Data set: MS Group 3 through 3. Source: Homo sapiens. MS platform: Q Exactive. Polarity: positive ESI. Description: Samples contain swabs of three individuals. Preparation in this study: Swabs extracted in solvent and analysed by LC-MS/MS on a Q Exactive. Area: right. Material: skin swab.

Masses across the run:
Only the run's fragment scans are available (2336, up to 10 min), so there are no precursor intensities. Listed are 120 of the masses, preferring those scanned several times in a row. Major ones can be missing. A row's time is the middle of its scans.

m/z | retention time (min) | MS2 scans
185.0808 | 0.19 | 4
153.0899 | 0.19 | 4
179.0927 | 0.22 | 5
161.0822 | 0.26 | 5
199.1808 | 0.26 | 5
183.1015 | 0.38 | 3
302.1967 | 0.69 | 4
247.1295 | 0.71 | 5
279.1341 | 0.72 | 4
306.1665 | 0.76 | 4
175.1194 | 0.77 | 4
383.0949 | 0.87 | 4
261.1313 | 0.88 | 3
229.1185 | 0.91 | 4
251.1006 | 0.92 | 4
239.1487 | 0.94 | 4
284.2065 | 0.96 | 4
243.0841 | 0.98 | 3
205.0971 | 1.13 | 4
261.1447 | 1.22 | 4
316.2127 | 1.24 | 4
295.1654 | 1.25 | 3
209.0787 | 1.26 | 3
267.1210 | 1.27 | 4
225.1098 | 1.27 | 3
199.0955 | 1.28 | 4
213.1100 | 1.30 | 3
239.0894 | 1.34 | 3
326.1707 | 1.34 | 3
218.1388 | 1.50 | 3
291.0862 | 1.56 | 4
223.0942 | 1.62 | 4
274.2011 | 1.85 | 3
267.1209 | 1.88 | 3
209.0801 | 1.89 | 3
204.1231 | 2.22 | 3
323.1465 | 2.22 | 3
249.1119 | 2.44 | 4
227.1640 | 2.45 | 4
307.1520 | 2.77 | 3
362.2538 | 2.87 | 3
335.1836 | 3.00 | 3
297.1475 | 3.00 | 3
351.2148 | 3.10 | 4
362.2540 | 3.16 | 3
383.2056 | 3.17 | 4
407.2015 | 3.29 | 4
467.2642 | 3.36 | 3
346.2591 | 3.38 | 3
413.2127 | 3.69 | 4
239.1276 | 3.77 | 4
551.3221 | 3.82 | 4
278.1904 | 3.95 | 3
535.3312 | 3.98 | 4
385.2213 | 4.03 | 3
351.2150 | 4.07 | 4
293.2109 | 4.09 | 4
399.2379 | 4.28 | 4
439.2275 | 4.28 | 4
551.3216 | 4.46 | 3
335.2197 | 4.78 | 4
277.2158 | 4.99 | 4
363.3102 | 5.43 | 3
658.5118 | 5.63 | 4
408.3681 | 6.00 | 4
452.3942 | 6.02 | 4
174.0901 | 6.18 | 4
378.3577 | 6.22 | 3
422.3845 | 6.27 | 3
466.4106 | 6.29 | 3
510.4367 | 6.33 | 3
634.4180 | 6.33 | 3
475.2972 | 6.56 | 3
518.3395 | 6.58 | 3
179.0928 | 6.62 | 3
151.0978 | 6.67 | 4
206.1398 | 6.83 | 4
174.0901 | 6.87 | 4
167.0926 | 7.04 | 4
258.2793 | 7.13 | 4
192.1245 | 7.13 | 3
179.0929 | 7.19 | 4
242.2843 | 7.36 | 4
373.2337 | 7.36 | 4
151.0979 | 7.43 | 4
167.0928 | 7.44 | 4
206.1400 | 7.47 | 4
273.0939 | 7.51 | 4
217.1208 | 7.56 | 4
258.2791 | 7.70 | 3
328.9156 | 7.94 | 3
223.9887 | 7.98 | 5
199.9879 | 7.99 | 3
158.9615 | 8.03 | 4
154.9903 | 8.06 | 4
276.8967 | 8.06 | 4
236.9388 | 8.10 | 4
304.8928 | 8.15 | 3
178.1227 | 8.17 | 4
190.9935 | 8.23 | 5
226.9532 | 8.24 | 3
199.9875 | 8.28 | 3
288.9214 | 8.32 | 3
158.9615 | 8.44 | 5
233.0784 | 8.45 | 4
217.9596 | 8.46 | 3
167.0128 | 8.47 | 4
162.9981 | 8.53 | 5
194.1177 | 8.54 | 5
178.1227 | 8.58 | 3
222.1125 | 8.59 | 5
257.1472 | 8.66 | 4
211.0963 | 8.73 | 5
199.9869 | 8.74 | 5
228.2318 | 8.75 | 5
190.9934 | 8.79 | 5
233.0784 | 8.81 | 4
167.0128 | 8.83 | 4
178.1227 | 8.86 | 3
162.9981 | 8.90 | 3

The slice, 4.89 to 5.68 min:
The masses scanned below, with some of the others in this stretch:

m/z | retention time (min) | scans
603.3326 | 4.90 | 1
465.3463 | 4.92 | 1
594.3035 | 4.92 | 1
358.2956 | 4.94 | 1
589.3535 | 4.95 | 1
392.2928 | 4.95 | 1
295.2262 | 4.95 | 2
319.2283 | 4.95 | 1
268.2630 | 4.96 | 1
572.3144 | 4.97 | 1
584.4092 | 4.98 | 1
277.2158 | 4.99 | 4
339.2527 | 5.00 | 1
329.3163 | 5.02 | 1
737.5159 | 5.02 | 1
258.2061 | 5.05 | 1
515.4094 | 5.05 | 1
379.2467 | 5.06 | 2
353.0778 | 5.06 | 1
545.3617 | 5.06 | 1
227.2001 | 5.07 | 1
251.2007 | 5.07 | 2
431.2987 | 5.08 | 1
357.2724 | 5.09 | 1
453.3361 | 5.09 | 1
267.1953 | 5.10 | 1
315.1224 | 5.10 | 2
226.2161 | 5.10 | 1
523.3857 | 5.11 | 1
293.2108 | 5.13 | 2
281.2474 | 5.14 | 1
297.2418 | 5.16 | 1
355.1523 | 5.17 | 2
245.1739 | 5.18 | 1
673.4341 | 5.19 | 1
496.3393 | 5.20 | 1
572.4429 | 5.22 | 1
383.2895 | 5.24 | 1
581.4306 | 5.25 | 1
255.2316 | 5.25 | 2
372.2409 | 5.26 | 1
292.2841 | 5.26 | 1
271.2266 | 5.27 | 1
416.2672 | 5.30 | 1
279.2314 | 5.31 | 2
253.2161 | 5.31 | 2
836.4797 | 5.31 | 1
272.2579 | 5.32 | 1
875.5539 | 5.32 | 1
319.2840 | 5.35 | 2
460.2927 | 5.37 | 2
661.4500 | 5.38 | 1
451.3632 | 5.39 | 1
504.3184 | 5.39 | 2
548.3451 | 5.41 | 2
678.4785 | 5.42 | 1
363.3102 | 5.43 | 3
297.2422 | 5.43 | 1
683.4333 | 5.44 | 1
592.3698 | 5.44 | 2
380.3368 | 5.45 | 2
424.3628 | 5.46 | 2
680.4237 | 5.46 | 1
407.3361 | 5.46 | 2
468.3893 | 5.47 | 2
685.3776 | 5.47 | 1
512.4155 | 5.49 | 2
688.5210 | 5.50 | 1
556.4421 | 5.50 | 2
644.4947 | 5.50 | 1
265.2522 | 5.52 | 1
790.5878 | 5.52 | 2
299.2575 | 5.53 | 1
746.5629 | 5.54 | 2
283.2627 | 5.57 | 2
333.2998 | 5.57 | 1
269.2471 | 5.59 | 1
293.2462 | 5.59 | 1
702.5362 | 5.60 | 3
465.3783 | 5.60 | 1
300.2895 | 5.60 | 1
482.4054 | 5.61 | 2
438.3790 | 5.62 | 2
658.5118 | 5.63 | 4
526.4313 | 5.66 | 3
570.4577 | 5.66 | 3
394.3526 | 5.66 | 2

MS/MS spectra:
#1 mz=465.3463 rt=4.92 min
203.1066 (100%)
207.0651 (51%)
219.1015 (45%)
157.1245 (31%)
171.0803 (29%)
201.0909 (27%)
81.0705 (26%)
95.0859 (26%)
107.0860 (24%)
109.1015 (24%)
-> Fragments with one fitting formula: 109.1015 C8H13+, 107.0860 C8H11+, 95.0859 C7H11+, 81.0705 C6H9+. Formula: undetermined. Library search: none.

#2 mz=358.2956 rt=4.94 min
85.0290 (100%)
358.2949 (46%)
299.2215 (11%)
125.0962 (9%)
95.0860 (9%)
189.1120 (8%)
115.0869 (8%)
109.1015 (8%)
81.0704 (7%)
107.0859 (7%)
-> Fragments: 299.2215 C17H31O4+, 95.0860 C7H11+, 85.0290 C4H5O2+. [M+H]+ of CAR 13:0, C20H39NO4 (rule-based lipid annotation).

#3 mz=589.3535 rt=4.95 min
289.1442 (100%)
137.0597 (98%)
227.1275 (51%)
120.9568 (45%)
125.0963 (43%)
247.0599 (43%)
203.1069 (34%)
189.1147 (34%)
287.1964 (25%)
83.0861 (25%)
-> Fragments with one fitting formula: 83.0861 C6H11+. Formula: undetermined. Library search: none.

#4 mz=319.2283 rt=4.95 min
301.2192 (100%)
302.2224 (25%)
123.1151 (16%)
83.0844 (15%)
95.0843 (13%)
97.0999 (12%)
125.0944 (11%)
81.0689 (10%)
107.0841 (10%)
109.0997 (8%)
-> Neutral losses: H2O to 301.2192. Formula: undetermined. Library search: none.

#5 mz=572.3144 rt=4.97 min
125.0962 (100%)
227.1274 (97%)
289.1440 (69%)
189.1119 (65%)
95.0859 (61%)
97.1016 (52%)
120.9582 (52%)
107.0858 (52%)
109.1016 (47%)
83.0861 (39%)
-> Fragments with one fitting formula: 109.1016 C8H13+, 107.0858 C8H11+, 97.1016 C7H13+, 95.0859 C7H11+, 83.0861 C6H11+. Formula: undetermined. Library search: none.

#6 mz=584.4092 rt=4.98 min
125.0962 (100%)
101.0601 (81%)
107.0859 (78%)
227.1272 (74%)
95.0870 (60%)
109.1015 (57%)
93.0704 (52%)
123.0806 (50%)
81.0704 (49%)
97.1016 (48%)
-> Fragments with one fitting formula: 109.1015 C8H13+, 107.0859 C8H11+, 101.0601 C5H9O2+, 93.0704 C7H9+, 81.0704 C6H9+. Formula: undetermined. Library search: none.

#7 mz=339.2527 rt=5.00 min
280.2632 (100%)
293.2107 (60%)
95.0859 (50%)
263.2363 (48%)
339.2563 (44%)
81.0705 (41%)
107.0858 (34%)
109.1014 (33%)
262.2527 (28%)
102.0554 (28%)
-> Neutral losses: C2H6O to 293.2107. The ion is C20H35O4+. This ion alone may not settle the call. (p = 0.97)

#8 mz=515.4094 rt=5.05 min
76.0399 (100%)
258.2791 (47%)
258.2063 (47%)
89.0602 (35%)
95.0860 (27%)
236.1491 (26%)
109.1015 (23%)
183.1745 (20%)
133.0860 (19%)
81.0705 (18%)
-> Fragments with one fitting formula: 133.0860 C6H13O3+, 109.1015 C8H13+, 95.0860 C7H11+, 89.0602 C4H9O2+, 76.0399 C2H6NO2+. Formula: undetermined. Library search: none.

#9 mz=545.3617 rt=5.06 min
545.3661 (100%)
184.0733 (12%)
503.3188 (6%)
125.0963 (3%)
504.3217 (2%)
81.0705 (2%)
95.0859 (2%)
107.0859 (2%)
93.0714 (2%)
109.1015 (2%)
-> Fragments with one fitting formula: 109.1015 C8H13+, 107.0859 C8H11+, 95.0859 C7H11+, 81.0705 C6H9+. Formula: undetermined. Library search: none.

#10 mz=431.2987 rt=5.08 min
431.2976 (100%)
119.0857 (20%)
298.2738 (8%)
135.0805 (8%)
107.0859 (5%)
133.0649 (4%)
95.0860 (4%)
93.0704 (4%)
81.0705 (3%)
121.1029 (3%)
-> Fragments with one fitting formula: 135.0805 C9H11O+, 119.0857 C9H11+, 107.0859 C8H11+, 95.0860 C7H11+, 93.0704 C7H9+. Formula: undetermined. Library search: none.

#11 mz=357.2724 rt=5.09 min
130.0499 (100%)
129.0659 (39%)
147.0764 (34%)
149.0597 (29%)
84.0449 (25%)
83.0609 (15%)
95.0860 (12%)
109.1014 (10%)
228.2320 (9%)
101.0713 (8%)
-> Peaks explained: 149.0597 C9H9O2+, 147.0764 C5H11N2O3+, 130.0499 C5H8NO3+, 129.0659 C5H9N2O2+, 84.0449 C4H6NO+, 83.0609 C4H7N2+. Likely Gln-C14:0, CCCCCCCCCCCCCC(=O)NC(CCC(N)=O)C(=O)O or a close isomer (C19H36N2O4, [M+H]+). (p = 0.72).
Possible structures for C19H36N2O4 [M+H]+ (probability):
- Gln-C14:0, CCCCCCCCCCCCCC(=O)NC(CCC(N)=O)C(=O)O: 0.14
- none of these: 0.86

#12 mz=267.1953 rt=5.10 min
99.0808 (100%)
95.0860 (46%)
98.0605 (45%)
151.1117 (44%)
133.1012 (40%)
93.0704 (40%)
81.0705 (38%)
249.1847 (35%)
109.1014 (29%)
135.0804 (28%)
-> Neutral losses: H2O to 249.1847. Assigned product ions: 99.0808 C6H11O+, 95.0860 C7H11+. Likely formula C16H26O3 ([M+H]+, ion C16H27O3+). (p = 0.82)

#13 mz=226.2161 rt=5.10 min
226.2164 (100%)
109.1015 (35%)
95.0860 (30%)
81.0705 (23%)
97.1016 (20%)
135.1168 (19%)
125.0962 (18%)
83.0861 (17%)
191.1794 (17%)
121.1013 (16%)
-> Neutral losses: H2O + NH3 to 191.1794. Best ion formula, uncertain: C14H28NO+. This spectrum alone may not be enough to confirm it. (p = 0.77)

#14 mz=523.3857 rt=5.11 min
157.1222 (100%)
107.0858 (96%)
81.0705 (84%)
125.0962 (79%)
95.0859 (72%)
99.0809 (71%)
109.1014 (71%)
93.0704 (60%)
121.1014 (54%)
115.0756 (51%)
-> Fragments with one fitting formula: 109.1014 C8H13+, 107.0858 C8H11+, 99.0809 C6H11O+, 95.0859 C7H11+, 81.0705 C6H9+. Formula candidates: C28H51N4O5+ 0.20; C26H56N2O6P+ 0.08. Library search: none.

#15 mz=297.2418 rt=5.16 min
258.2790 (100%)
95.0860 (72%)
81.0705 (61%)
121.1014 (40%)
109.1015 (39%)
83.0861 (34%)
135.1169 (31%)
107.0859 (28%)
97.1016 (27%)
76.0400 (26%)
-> The ion is C18H33O3+. A better scan would help confirm this. (p = 0.98)

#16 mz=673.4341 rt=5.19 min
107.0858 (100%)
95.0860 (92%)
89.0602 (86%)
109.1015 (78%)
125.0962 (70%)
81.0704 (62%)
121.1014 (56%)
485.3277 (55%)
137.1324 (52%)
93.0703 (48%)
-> Fragments with one fitting formula: 109.1015 C8H13+, 107.0858 C8H11+, 95.0860 C7H11+, 89.0602 C4H9O2+, 81.0704 C6H9+. Formula: undetermined. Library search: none.

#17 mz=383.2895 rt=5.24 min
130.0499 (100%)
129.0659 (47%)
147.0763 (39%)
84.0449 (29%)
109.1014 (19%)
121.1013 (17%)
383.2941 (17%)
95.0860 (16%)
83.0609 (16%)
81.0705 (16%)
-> Fragment formulas: 147.0763 C5H11N2O3+, 130.0499 C5H8NO3+, 129.0659 C5H9N2O2+. Tentatively the lipid FA 16:1 amide of glutamine (C21H38N2O4, [M+H]+). (p = 0.56)

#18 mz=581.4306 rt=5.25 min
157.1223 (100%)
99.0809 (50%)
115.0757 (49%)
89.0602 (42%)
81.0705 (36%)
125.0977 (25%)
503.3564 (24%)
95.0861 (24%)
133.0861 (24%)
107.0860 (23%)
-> Fragments with one fitting formula: 115.0757 C6H11O2+, 99.0809 C6H11O+, 95.0861 C7H11+, 89.0602 C4H9O2+, 81.0705 C6H9+. Formula: undetermined. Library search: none.

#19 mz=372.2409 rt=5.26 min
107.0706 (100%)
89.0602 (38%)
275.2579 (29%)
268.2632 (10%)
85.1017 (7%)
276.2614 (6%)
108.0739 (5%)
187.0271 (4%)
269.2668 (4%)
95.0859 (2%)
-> Fragment formulas: 107.0706 C4H11O3+, 89.0602 C4H9O2+. Likely 2-(2-dodecoxyethoxy)ethyl hydrogen sulfate, CCCCCCCCCCCCOCCOCCOS(=O)(=O)O or a close isomer (C16H34O6S, [M+NH4]+). (p = 0.75) Likely class: Organic sulfuric acids and derivatives.

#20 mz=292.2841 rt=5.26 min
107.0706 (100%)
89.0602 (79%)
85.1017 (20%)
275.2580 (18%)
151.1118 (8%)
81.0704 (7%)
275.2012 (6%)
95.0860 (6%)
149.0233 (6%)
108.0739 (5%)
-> Neutral losses: NH3 to 275.2580. Fragments: 275.2580 C16H35O3+, 107.0706 C4H11O3+, 85.1017 C6H13+, 81.0704 C6H9+. Tentatively 2-(2-dodecoxyethoxy)ethanol, CCCCCCCCCCCCOCCOCCO or a related isomer (C16H34O3, [M+NH4]+). (p = 0.50) Likely class: Organooxygen compounds.

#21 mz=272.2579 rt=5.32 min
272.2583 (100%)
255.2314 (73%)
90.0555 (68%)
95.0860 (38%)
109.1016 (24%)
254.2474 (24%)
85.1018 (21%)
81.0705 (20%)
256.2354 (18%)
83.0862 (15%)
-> Assigned ions: 255.2314 C16H31O2+, 90.0555 C3H8NO2+. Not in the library, but it fragments like Heptadecanoyl Ethanolamide (CCCCCCCCCCCCCCCCC(=O)NCCO) offset by -42.0470 = -C3H6. Ion C16H34NO2+, neutral C16H33NO2. Treat the relationship as a lead only.

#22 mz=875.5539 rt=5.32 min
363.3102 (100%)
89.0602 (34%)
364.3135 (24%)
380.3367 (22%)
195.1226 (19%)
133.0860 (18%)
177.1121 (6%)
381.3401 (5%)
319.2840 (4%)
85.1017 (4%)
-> Fragments with one fitting formula: 133.0860 C6H13O3+, 89.0602 C4H9O2+. Formula: undetermined. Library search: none.

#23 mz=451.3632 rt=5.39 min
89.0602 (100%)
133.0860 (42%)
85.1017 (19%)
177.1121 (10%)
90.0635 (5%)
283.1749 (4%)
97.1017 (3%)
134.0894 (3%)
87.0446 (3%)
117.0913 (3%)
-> Peaks explained: 283.1749 C12H27O7+, 85.1017 C6H13+. The ion is C24H51O7+. (p = 1.00) Likely class: Organooxygen compounds.

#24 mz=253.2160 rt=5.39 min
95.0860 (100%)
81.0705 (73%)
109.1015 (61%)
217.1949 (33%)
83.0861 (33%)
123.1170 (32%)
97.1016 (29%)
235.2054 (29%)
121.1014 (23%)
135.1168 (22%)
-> Peaks explained: 95.0860 C7H11+, 81.0705 C6H9+. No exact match. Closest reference: FA 20:2 ([M+H]+ 309.2788), shifted by -56.0626 (-C4H8). Likely C16H28O2, observed as [M+H]+. Suggests C4H8 fewer (shorter chain). Treat the relationship as a lead only.

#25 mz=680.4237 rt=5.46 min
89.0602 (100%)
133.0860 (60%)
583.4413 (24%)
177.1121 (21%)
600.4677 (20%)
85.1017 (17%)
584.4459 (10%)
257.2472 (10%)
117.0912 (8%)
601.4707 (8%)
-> Neutral losses: SO3 to 600.4677. Assigned product ions: 133.0860 C6H13O3+, 89.0602 C4H9O2+. Tentatively CCCCCCCCCCCCOCCOCCOCCOCCOCCOCCOCCOCCOCCOS(=O)(=O)O or a related isomer (C30H62O13S, [M+NH4]+). (p = 0.53) Likely class: Organic sulfuric acids and derivatives.

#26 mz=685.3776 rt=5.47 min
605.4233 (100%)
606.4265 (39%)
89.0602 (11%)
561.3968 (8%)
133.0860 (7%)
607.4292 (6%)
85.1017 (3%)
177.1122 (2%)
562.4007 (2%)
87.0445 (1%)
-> Comes out with scan 25, and together they fit one molecule, C30H62O13S, as [M+NH4]+ there and [M+Na]+ here. So this ion is probably C30H62NaO13S+.
Possible structures for C30H62O13S [M+Na]+ (probability):
- CCCCCCCCCCCCOCCOCCOCCOCCOCCOCCOCCOCCOCCOS(=O)(=O)O: 0.48
- none of these: 0.52

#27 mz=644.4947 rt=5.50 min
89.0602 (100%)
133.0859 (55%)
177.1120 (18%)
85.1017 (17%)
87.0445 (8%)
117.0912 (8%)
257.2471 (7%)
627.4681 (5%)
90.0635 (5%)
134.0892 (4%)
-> The ion is C32H70NO11+. (p = 0.99) Likely class: Organooxygen compounds.

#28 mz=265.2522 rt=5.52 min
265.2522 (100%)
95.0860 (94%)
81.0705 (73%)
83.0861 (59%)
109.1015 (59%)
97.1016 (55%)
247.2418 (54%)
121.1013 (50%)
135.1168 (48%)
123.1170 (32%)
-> Assigned ions: 95.0860 C7H11+, 81.0705 C6H9+. The ion is C18H33O+. (p = 1.00)

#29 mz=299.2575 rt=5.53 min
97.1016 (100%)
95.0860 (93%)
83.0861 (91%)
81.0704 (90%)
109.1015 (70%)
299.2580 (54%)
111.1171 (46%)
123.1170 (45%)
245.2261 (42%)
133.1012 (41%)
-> Peaks explained: 97.1016 C7H13+, 95.0860 C7H11+, 83.0861 C6H11+. The ion is C18H35O3+. (p = 1.00)

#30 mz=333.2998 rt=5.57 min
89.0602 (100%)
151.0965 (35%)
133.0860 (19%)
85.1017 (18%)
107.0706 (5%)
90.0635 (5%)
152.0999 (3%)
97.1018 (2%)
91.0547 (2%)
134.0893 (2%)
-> Fragment formulas: 151.0965 C6H15O4+, 107.0706 C4H11O3+, 85.1017 C6H13+. The ion is C19H41O4+. (p = 1.00) Likely class: Organooxygen compounds.

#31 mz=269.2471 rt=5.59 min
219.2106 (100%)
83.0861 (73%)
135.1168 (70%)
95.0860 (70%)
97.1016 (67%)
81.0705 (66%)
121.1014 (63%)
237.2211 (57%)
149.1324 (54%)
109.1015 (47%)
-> The ion is C17H33O2+. (p = 1.00). Likely class: Fatty Acyls.
Possible structures for C17H34O3 [M+H-H2O]+ (probability):
- methyl 7-hydroxyhexadecanoate, CCCCCCCCCC(O)CCCCCC(=O)OC: 0.07
- methyl 10-hydroxyhexadecanoate, CCCCCCC(O)CCCCCCCCC(=O)OC: 0.07
- methyl 8-hydroxyhexadecanoate, CCCCCCCCC(O)CCCCCCC(=O)OC: 0.06
- methyl 6-hydroxyhexadecanoate, CCCCCCCCCCC(O)CCCCC(=O)OC: 0.05
- methyl 9-hydroxyhexadecanoate, CCCCCCCC(O)CCCCCCCC(=O)OC: 0.03
- none of these: 0.72

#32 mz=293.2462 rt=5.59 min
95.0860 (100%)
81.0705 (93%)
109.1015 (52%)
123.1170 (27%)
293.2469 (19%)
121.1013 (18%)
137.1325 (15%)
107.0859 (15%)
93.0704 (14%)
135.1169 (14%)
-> Assigned product ions: 137.1325 C10H17+, 123.1170 C9H15+, 121.1013 C9H13+, 109.1015 C8H13+, 95.0860 C7H11+, 81.0705 C6H9+. Tentatively the lipid FA 18:3 methyl ester (C19H32O2, [M+H]+). (p = 0.54)

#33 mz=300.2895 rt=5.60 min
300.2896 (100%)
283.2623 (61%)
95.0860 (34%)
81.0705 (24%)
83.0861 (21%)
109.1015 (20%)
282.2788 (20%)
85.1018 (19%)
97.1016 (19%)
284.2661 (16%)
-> Assigned product ions: 283.2623 C18H35O2+, 282.2788 C18H36NO+, 109.1015 C8H13+, 95.0860 C7H11+, 83.0861 C6H11+, 81.0705 C6H9+. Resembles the [M+H]+ spectrum of Heptadecanoyl Ethanolamide (CCCCCCCCCCCCCCCCC(=O)NCCO, m/z 314.3054); the precursor differs by -CH2. That gives C18H37NO2 ([M+H]+). Probably one CH2 fewer (demethylated form or lower homolog); the site is not known. The formula is firmer than the structure.

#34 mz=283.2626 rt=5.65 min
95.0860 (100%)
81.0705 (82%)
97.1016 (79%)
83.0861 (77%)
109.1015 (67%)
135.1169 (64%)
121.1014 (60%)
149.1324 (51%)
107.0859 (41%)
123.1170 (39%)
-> Comes out with scan 33, and the two masses fit one molecule, C18H37NO2, as [M+H]+ there and [M+H-NH3]+ here. Going by this scan only: Assigned product ions: 97.1016 C7H13+, 95.0860 C7H11+, 83.0861 C6H11+, 81.0705 C6H9+. [M+H]+ of C18H34O2. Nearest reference: FA 18:1; the fit is partial. (fatty acid)

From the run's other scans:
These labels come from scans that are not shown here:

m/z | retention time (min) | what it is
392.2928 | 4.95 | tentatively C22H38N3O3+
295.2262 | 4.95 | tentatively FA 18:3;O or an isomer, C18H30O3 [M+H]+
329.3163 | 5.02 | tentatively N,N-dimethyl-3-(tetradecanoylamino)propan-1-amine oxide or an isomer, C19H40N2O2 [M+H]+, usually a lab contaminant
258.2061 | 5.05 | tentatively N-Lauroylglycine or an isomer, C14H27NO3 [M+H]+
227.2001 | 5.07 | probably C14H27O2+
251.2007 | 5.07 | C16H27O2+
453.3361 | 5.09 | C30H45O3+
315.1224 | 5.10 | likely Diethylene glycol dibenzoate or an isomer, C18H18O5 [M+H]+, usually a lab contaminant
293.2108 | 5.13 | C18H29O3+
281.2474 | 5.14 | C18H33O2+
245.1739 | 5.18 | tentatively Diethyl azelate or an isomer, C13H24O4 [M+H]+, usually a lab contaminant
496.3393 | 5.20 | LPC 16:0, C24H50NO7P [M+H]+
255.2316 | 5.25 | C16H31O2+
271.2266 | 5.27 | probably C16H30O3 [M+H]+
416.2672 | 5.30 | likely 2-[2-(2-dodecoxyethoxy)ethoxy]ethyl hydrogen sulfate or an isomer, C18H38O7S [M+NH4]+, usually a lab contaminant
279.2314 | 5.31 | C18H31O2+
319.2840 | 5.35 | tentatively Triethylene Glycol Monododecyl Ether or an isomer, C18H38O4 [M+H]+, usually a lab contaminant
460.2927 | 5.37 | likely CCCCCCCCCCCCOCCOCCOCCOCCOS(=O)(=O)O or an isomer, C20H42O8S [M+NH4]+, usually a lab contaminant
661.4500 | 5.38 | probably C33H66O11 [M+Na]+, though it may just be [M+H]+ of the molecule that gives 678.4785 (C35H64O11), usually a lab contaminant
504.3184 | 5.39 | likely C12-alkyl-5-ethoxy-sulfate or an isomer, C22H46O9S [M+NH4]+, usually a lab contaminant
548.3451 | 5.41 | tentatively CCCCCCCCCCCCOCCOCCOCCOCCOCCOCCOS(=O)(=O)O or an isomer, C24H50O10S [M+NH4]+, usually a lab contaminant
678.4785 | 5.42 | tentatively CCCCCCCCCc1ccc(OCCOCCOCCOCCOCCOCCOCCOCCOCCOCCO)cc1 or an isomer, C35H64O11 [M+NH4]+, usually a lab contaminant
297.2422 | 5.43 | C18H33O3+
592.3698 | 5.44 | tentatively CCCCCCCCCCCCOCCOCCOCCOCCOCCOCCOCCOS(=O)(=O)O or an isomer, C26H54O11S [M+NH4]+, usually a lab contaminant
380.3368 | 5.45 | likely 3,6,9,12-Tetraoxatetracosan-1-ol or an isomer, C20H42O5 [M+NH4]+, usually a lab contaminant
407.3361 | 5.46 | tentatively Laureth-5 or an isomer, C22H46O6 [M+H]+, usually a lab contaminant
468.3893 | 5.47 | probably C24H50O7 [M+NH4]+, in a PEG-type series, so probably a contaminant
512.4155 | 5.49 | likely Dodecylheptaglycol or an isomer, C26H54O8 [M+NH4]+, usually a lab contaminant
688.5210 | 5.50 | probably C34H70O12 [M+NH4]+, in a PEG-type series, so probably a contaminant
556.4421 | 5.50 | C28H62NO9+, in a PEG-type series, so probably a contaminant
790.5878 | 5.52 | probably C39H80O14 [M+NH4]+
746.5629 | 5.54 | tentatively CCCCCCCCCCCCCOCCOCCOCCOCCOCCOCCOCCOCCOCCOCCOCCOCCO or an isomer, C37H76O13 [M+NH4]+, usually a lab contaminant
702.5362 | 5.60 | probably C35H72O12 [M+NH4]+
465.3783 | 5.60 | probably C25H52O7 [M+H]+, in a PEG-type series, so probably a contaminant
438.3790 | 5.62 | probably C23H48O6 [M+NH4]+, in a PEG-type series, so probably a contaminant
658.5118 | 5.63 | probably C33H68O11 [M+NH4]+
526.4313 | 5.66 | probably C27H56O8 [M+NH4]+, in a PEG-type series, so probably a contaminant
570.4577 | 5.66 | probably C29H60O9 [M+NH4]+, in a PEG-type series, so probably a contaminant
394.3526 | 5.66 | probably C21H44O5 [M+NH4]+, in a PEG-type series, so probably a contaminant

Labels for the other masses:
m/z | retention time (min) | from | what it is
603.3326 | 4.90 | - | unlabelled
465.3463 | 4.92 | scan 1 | unlabelled
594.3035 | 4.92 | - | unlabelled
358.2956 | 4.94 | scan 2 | CAR 13:0, C20H39NO4 [M+H]+
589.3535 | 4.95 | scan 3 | unlabelled
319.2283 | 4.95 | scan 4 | unlabelled
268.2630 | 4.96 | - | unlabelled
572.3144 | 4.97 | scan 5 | unlabelled
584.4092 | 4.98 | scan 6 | unlabelled
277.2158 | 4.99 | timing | probably [M+H-H2O]+ of the molecule that gives 295.2262 (tentatively FA 18:3;O or an isomer)
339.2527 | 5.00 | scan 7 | probably C20H35O4+
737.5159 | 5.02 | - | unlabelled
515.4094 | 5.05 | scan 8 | unlabelled
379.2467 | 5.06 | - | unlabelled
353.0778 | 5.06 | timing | probably [M+K]+ of the molecule that gives 315.1224 (likely Diethylene glycol dibenzoate or an isomer), usually a lab contaminant
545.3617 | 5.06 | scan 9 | unlabelled
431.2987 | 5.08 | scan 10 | unlabelled
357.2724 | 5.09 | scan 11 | likely Gln-C14:0 or an isomer, C19H36N2O4 [M+H]+
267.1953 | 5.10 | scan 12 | probably C16H26O3 [M+H]+
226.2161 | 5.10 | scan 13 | tentatively C14H28NO+
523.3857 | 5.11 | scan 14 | unlabelled
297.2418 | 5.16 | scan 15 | probably C18H33O3+
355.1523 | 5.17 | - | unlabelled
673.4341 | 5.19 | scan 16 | unlabelled
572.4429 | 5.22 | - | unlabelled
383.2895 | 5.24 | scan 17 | tentatively FA 16:1 amide of glutamine, C21H38N2O4 [M+H]+
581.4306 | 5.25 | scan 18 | unlabelled
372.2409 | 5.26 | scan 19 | likely 2-(2-dodecoxyethoxy)ethyl hydrogen sulfate or an isomer, C16H34O6S [M+NH4]+, usually a lab contaminant
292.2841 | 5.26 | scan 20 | tentatively 2-(2-dodecoxyethoxy)ethanol or an isomer, C16H34O3 [M+NH4]+, usually a lab contaminant
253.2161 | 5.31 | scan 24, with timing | probably [M+H-H2O]+ of the molecule that gives 271.2266 (C16H30O3)
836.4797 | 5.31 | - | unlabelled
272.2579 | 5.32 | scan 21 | C16H34NO2+
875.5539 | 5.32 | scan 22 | unlabelled
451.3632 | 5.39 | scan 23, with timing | probably [M+H]+ of the molecule that gives 468.3893 (C24H50O7), in a PEG-type series, so probably a contaminant
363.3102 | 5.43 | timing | probably [M+H]+ of the molecule that gives 380.3368 (likely 3,6,9,12-Tetraoxatetracosan-1-ol or an isomer), usually a lab contaminant
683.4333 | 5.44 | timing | probably [M+Na]+ of the molecule that gives 678.4785 (C35H64O11), usually a lab contaminant
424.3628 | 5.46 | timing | probably [M+NH4]+ of the molecule that gives 407.3361 (tentatively Laureth-5 or an isomer), usually a lab contaminant
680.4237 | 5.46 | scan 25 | tentatively CCCCCCCCCCCCOCCOCCOCCOCCOCCOCCOCCOCCOCCOS(=O)(=O)O or an isomer, C30H62O13S [M+NH4]+, usually a lab contaminant
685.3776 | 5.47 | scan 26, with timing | probably [M+Na]+ of the molecule that gives 680.4237 (C30H62O13S), usually a lab contaminant
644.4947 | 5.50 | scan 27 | C32H70NO11+, in a PEG-type series, so probably a contaminant
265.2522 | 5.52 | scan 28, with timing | probably [M+H-H2O]+ of the molecule that gives 283.2627 (tentatively FA 18:1 or an isomer)
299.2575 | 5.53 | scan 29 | C18H35O3+
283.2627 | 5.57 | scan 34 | tentatively FA 18:1 or an isomer, C18H34O2 [M+H]+
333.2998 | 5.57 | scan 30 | C19H41O4+, in a PEG-type series, so probably a contaminant
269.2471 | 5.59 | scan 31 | C17H33O2+
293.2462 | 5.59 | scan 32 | tentatively FA 18:3 methyl ester, C19H32O2 [M+H]+
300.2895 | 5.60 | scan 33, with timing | probably [M+NH4]+ of the molecule that gives 283.2627 (tentatively FA 18:1 or an isomer)
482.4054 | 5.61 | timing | probably [M+NH4]+ of the molecule that gives 465.3783 (C25H52O7), in a PEG-type series, so probably a contaminant

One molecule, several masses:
- At 4.95 min, 2 masses probably come from one molecule, tentatively FA 18:3;O or an isomer (C18H30O3): 295.2262 [M+H]+ and 277.2158 [M+H-H2O]+.
- At 5.10 min, 2 masses probably come from one molecule, likely Diethylene glycol dibenzoate or an isomer (C18H18O5), usually a lab contaminant: 315.1224 [M+H]+ and 353.0778 [M+K]+.
- At 5.27 min, 2 masses probably come from one molecule, C16H30O3: 271.2266 [M+H]+ and 253.2161 [M+H-H2O]+.
- At 5.42 min, 2 masses probably come from one molecule, tentatively CCCCCCCCCc1ccc(OCCOCCOCCOCCOCCOCCOCCOCCOCCOCCO)cc1 or an isomer (C35H64O11), usually a lab contaminant: 678.4785 [M+NH4]+ and 683.4333 [M+Na]+.
- At 5.45 min, 2 masses probably come from one molecule, likely 3,6,9,12-Tetraoxatetracosan-1-ol or an isomer (C20H42O5), usually a lab contaminant: 380.3368 [M+NH4]+ and 363.3102 [M+H]+.
- At 5.46 min, 2 masses probably come from one molecule, tentatively CCCCCCCCCCCCOCCOCCOCCOCCOCCOCCOCCOCCOCCOS(=O)(=O)O or an isomer (C30H62O13S), usually a lab contaminant: 680.4237 [M+NH4]+ and 685.3776 [M+Na]+.
- At 5.46 min, 2 masses probably come from one molecule, tentatively Laureth-5 or an isomer (C22H46O6), usually a lab contaminant: 407.3361 [M+H]+ and 424.3628 [M+NH4]+.
- At 5.47 min, 2 masses probably come from one molecule, C24H50O7, in a PEG-type series, so probably a contaminant: 468.3893 [M+NH4]+ and 451.3632 [M+H]+.
- At 5.57 min, 3 masses probably come from one molecule, tentatively FA 18:1 or an isomer (C18H34O2): 283.2627 [M+H]+, 300.2895 [M+NH4]+ and 265.2522 [M+H-H2O]+.
- At 5.60 min, 2 masses probably come from one molecule, C25H52O7, in a PEG-type series, so probably a contaminant: 465.3783 [M+H]+ and 482.4054 [M+NH4]+.